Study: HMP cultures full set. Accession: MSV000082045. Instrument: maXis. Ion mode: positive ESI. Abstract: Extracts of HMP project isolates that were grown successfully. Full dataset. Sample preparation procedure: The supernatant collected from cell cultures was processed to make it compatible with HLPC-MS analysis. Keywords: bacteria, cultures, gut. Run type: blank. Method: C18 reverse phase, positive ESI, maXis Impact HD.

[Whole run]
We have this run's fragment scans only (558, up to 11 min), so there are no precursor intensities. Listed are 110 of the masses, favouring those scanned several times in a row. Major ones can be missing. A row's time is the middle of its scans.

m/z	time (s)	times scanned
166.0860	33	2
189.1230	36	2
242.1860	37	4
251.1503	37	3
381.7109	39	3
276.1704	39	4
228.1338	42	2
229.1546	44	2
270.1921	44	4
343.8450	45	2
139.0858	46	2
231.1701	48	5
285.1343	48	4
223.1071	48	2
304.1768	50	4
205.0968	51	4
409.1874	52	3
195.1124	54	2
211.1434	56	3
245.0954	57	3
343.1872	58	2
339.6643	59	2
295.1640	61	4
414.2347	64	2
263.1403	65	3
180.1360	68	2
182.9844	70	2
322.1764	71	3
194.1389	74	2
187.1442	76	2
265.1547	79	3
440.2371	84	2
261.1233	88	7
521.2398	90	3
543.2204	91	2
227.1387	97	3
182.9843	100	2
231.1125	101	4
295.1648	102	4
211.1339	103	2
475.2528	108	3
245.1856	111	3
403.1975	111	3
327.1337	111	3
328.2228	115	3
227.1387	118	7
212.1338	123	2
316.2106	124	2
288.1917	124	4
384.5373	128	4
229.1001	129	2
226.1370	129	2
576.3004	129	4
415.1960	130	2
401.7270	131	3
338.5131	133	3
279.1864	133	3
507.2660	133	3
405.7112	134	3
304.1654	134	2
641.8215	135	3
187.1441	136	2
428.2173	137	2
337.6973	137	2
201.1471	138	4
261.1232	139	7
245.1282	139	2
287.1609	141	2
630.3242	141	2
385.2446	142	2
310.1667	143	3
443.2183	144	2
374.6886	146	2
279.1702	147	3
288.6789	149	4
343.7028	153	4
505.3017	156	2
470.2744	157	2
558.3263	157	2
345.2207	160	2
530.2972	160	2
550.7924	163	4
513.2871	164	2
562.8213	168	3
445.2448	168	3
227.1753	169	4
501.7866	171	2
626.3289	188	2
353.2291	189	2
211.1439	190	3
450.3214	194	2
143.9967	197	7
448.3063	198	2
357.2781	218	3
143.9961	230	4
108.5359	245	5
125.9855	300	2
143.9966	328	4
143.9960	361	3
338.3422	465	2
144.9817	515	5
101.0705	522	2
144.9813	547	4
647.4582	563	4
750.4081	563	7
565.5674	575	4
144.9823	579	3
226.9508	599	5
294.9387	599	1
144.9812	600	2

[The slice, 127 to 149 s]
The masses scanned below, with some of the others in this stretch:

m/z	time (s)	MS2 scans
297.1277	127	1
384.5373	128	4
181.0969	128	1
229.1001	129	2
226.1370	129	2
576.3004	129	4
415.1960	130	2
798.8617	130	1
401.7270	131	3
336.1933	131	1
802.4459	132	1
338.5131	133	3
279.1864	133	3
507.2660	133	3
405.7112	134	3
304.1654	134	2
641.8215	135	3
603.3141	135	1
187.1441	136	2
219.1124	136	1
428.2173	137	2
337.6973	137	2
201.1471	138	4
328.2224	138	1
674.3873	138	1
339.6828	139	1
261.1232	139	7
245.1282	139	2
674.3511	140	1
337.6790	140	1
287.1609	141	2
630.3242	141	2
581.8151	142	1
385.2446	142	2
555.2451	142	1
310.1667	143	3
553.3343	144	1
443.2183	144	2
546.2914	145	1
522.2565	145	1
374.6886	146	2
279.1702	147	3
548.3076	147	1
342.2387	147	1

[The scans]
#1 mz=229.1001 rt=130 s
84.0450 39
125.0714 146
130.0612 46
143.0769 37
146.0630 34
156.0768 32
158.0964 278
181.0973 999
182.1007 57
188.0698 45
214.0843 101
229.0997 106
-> Tentatively cyclo(methionylpropyl), CSCCC1NC(=O)C2CCCN2C1=O or a related isomer (C10H16N2O2S, [M+H]+). Confidence 0.62. Class: Carboxylic acids and derivatives.

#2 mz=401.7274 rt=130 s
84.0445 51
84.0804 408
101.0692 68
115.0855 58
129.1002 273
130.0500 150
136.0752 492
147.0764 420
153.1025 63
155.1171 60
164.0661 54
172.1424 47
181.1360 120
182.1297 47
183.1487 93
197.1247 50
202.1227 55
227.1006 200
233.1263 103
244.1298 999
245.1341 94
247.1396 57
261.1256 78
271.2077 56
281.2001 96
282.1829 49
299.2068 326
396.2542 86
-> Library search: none. No formula scored well. Fragments with one fitting formula: 153.1025 C8H13N2O+, 130.0500 C5H8NO3+, 115.0855 C5H11N2O+, 84.0804 C5H10N+, 84.0445 C4H6NO+. Commonly read as 84.0804 (lysine or pipecolate immonium), though other structures fit.

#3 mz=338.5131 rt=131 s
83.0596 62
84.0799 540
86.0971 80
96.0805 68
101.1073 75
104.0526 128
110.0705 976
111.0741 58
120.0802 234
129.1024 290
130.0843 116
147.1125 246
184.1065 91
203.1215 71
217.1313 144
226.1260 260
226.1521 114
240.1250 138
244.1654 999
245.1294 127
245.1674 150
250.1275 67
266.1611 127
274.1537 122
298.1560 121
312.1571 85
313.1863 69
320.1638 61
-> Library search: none. No formula scored well. Fragments with one fitting formula: 129.1024 C6H13N2O+, 120.0802 C8H10N+, 101.1073 C5H13N2+, 86.0971 C5H12N+, 84.0799 C5H10N+. Commonly read as 120.0802 (phenylalanine immonium), 84.0799 (lysine or pipecolate immonium), though other structures fit.

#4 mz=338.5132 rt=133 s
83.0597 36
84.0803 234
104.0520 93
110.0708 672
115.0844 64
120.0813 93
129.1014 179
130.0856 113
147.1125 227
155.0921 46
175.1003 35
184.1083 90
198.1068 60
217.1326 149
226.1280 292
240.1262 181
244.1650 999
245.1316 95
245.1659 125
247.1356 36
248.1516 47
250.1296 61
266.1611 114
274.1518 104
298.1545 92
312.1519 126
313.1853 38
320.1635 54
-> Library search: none. No formula scored well. Fragments with one fitting formula: 120.0813 C8H10N+, 84.0803 C5H10N+. Commonly read as 84.0803 (lysine or pipecolate immonium), though other structures fit.

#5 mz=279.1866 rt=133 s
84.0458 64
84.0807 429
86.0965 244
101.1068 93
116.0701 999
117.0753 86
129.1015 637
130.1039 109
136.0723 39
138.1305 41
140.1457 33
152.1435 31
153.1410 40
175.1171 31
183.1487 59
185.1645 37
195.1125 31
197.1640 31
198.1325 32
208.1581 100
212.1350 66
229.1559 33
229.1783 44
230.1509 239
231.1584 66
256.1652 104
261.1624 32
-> Best ion formula, uncertain: C19H23N2+. This scan alone may not settle the call. Much of the strong signal is not assigned to this ion.

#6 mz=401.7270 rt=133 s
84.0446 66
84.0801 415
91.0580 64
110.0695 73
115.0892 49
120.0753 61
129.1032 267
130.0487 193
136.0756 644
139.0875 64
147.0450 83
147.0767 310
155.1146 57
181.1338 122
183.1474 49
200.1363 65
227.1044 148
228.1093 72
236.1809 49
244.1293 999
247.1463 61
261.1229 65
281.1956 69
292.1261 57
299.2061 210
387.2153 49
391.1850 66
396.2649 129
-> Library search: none. No formula scored well. Fragments with one fitting formula: 84.0801 C5H10N+, 84.0446 C4H6NO+. Commonly read as 84.0801 (lysine or pipecolate immonium), though other structures fit.

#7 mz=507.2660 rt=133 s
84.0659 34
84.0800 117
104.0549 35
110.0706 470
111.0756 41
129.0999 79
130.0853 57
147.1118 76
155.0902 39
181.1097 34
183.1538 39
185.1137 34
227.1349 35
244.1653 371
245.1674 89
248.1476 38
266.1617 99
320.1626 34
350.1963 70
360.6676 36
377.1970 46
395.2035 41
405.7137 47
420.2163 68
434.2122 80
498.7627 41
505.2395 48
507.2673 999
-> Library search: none. No formula scored well. Fragments with one fitting formula: 147.1118 C6H15N2O2+, 84.0800 C5H10N+. Commonly read as 84.0800 (lysine or pipecolate immonium), though other structures fit.

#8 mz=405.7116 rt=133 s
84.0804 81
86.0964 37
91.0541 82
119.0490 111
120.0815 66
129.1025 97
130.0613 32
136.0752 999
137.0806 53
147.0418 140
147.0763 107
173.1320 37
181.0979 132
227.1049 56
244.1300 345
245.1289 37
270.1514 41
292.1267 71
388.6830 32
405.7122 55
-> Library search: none. No formula scored well. Fragments with one fitting formula: 129.1025 C6H13N2O+, 120.0815 C8H10N+, 91.0541 C7H7+, 84.0804 C5H10N+.

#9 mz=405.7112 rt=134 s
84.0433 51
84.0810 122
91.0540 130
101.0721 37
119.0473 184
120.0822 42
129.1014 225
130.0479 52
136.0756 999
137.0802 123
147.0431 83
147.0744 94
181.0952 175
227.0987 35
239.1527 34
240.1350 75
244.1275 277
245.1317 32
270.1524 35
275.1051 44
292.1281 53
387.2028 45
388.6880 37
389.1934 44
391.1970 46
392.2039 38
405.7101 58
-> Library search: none. No formula scored well. Fragments with one fitting formula: 91.0540 C7H7+, 84.0810 C5H10N+.

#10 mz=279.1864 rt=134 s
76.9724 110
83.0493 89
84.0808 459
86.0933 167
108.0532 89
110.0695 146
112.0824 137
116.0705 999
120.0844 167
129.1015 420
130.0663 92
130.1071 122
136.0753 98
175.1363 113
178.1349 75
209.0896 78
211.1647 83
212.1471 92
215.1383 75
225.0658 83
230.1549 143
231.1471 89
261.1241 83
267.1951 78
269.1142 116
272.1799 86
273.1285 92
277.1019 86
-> Best ion formula, uncertain: C19H23N2+. This scan alone may not settle the call. Much of the strong signal is not assigned to this ion.

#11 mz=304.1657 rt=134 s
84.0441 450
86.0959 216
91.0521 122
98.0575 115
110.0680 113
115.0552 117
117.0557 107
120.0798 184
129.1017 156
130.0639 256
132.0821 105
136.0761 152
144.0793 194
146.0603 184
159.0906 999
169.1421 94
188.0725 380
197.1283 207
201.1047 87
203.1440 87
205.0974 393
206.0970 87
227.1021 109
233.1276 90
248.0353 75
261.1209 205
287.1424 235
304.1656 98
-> [M+H]+ of C16H21N3O3; probably Val-trp, CC(C)C(N)C(=O)NC(Cc1c[nH]c2ccccc12)C(=O)O or a near isomer. Confidence 0.83. Class: Carboxylic acids and derivatives.
Ranked candidates for C16H21N3O3 [M+H]+:
  Val-trp, CC(C)C(N)C(=O)NC(Cc1c[nH]c2ccccc12)C(=O)O 0.32
  2-(2-aminopentanoylamino)-3-(1H-indol-3-yl)propanoic acid, CCCC(N)C(=O)NC(Cc1c[nH]c2ccccc12)C(=O)O 0.12
  tryptophylvaline, CC(C)C(NC(=O)C(N)Cc1c[nH]c2ccccc12)C(=O)O 0.07
  CC(N)C(C)C(=O)NC(Cc1c[nH]c2ccccc12)C(=O)O (in silico) 0.03
  NCCCCC(=O)NC(Cc1c[nH]c2ccccc12)C(=O)O (in silico) 0.03
  something else 0.43

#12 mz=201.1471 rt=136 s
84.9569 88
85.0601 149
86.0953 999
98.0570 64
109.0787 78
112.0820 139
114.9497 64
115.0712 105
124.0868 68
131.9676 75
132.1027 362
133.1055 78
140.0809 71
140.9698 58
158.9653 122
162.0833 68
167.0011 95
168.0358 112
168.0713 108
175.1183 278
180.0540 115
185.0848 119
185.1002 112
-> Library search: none. No formula scored well. Fragments with one fitting formula: 132.1027 C6H14NO2+.

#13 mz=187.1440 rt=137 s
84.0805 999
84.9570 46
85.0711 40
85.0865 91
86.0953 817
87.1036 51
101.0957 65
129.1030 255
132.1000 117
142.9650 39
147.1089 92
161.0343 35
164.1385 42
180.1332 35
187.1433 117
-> The ion is C9H19N2O2+. This scan alone may not settle the call. Confidence 0.97.

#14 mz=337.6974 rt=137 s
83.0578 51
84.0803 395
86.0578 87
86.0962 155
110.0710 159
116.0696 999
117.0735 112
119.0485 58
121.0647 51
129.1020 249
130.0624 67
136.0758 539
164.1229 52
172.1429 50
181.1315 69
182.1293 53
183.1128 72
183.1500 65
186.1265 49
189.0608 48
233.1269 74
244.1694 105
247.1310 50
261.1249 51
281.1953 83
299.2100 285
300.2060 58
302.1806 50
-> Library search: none. No formula scored well. Fragments with one fitting formula: 116.0696 C5H10NO2+, 86.0962 C5H12N+, 84.0803 C5H10N+. Commonly read as 86.0962 (leucine or isoleucine immonium), 84.0803 (lysine or pipecolate immonium), though other structures fit.

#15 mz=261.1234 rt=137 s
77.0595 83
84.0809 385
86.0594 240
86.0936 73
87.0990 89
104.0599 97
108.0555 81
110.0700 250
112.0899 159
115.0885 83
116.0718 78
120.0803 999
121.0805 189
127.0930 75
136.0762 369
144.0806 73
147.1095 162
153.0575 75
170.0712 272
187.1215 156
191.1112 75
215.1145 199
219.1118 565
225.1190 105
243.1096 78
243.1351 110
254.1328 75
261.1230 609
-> Ion C14H17N2O3+, likely [M+H]+ of C14H16N2O3; structure open. Confidence 0.86.

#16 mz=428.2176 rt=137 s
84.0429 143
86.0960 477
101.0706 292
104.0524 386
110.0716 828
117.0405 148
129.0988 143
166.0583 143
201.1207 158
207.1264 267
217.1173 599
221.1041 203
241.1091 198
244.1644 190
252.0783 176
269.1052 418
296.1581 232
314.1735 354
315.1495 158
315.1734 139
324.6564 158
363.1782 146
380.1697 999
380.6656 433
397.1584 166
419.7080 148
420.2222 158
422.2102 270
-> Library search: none. Tentative formulas, best first: C23H30N3O5+, score 0.14. Fragments with one fitting formula: 101.0706 C4H9N2O+, 86.0960 C5H12N+. Commonly read as 86.0960 (leucine or isoleucine immonium), though other structures fit.

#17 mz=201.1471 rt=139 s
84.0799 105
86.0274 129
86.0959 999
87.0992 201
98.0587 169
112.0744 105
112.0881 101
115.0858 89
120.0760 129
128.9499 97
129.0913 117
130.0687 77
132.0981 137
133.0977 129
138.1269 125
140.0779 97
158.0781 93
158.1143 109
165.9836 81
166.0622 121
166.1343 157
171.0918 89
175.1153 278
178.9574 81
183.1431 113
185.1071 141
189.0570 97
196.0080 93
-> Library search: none. No formula scored well. Fragments with one fitting formula: 138.1269 C9H16N+, 129.0913 C7H13O2+.

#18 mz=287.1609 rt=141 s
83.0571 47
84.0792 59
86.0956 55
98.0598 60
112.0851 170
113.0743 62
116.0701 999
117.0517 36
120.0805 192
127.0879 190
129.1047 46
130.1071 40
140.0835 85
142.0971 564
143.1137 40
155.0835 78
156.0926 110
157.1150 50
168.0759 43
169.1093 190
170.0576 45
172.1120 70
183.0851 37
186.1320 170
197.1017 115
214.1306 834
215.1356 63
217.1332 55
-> Best ion formula, uncertain: C13H23N2O5+. This spectrum alone may not be enough to confirm it. Confidence 0.56.

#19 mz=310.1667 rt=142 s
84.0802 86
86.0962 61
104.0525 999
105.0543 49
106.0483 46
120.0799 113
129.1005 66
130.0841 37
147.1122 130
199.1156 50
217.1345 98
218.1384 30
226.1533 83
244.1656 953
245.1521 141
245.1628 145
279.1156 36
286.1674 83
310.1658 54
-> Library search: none. No formula scored well. Fragments with one fitting formula: 120.0799 C8H10N+, 86.0962 C5H12N+, 84.0802 C5H10N+.

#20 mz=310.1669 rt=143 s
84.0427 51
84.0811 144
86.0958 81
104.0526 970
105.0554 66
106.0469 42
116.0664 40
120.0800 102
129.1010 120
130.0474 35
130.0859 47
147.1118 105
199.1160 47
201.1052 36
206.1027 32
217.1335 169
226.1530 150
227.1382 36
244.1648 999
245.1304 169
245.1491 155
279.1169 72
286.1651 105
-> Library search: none. No formula scored well. Fragments with one fitting formula: 120.0800 C8H10N+, 86.0958 C5H12N+, 84.0811 C5H10N+.

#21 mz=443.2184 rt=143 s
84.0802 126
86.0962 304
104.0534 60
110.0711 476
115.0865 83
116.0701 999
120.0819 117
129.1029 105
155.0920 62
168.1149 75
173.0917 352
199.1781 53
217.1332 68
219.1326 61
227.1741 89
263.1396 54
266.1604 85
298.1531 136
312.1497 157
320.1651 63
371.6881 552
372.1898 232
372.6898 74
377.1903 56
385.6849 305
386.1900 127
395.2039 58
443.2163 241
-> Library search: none. No formula scored well. Fragments with one fitting formula: 129.1029 C6H13N2O+, 116.0701 C5H10NO2+, 115.0865 C5H11N2O+, 86.0962 C5H12N+, 84.0802 C5H10N+. Commonly read as 86.0962 (leucine or isoleucine immonium), though other structures fit.

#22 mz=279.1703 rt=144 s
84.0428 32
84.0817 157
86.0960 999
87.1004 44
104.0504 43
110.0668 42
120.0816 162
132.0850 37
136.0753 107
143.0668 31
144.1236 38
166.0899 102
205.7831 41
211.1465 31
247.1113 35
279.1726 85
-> Tentatively H-Leu-Phe-OH, CC(C)CC(N)C(=O)NC(Cc1ccccc1)C(=O)O or a related isomer (C15H22N2O3, [M+H]+). Confidence 0.55.
Ranked candidates for C15H22N2O3 [M+H]+:
  H-Leu-Phe-OH, CC(C)CC(N)C(=O)NC(Cc1ccccc1)C(=O)O 0.08
  H-Ile-Phe, CCC(C)C(N)C(=O)NC(Cc1ccccc1)C(=O)O 0.07
  something else 0.85

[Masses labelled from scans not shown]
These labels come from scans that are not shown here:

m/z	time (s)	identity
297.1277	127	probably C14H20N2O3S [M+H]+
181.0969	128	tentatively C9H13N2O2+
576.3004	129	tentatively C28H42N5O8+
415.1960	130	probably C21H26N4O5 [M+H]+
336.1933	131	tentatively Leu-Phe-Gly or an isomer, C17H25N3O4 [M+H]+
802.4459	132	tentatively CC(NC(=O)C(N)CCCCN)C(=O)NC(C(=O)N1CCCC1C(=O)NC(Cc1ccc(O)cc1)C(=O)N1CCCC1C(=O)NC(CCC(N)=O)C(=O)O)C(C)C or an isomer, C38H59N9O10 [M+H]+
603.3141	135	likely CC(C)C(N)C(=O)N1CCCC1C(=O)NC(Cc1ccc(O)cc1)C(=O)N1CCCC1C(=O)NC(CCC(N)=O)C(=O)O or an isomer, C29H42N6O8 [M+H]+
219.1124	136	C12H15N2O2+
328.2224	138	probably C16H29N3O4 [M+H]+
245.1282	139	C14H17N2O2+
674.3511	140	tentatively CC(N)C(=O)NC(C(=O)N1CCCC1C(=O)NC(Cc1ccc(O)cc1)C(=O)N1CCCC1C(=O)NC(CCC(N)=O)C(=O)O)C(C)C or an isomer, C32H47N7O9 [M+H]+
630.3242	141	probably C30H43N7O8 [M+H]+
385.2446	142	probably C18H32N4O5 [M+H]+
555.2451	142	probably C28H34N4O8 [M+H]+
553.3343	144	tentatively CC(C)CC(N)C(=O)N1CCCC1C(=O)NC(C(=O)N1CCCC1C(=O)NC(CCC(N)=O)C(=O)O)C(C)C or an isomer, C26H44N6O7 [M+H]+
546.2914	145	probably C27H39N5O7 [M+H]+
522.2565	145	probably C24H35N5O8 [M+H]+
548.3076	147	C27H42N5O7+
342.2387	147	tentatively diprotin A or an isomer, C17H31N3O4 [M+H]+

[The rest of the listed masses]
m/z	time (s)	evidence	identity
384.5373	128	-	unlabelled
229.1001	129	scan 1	tentatively cyclo(methionylpropyl) or an isomer, C10H16N2O2S [M+H]+
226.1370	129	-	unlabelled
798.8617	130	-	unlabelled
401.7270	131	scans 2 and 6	unlabelled
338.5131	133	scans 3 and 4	unlabelled
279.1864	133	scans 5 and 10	tentatively C19H23N2+ (the spectrum may be mixed)
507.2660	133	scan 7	unlabelled
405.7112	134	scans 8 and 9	unlabelled
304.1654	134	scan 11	likely Val-trp or an isomer, C16H21N3O3 [M+H]+
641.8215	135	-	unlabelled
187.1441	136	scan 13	probably C9H19N2O2+
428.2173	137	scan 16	unlabelled
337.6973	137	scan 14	unlabelled
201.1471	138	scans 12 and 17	unlabelled
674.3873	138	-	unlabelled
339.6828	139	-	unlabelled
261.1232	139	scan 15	probably C14H16N2O3 [M+H]+
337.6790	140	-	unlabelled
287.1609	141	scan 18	tentatively C13H23N2O5+
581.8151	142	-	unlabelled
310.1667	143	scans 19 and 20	unlabelled
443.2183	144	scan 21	unlabelled
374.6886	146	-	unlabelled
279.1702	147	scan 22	tentatively H-Leu-Phe-OH or an isomer, C15H22N2O3 [M+H]+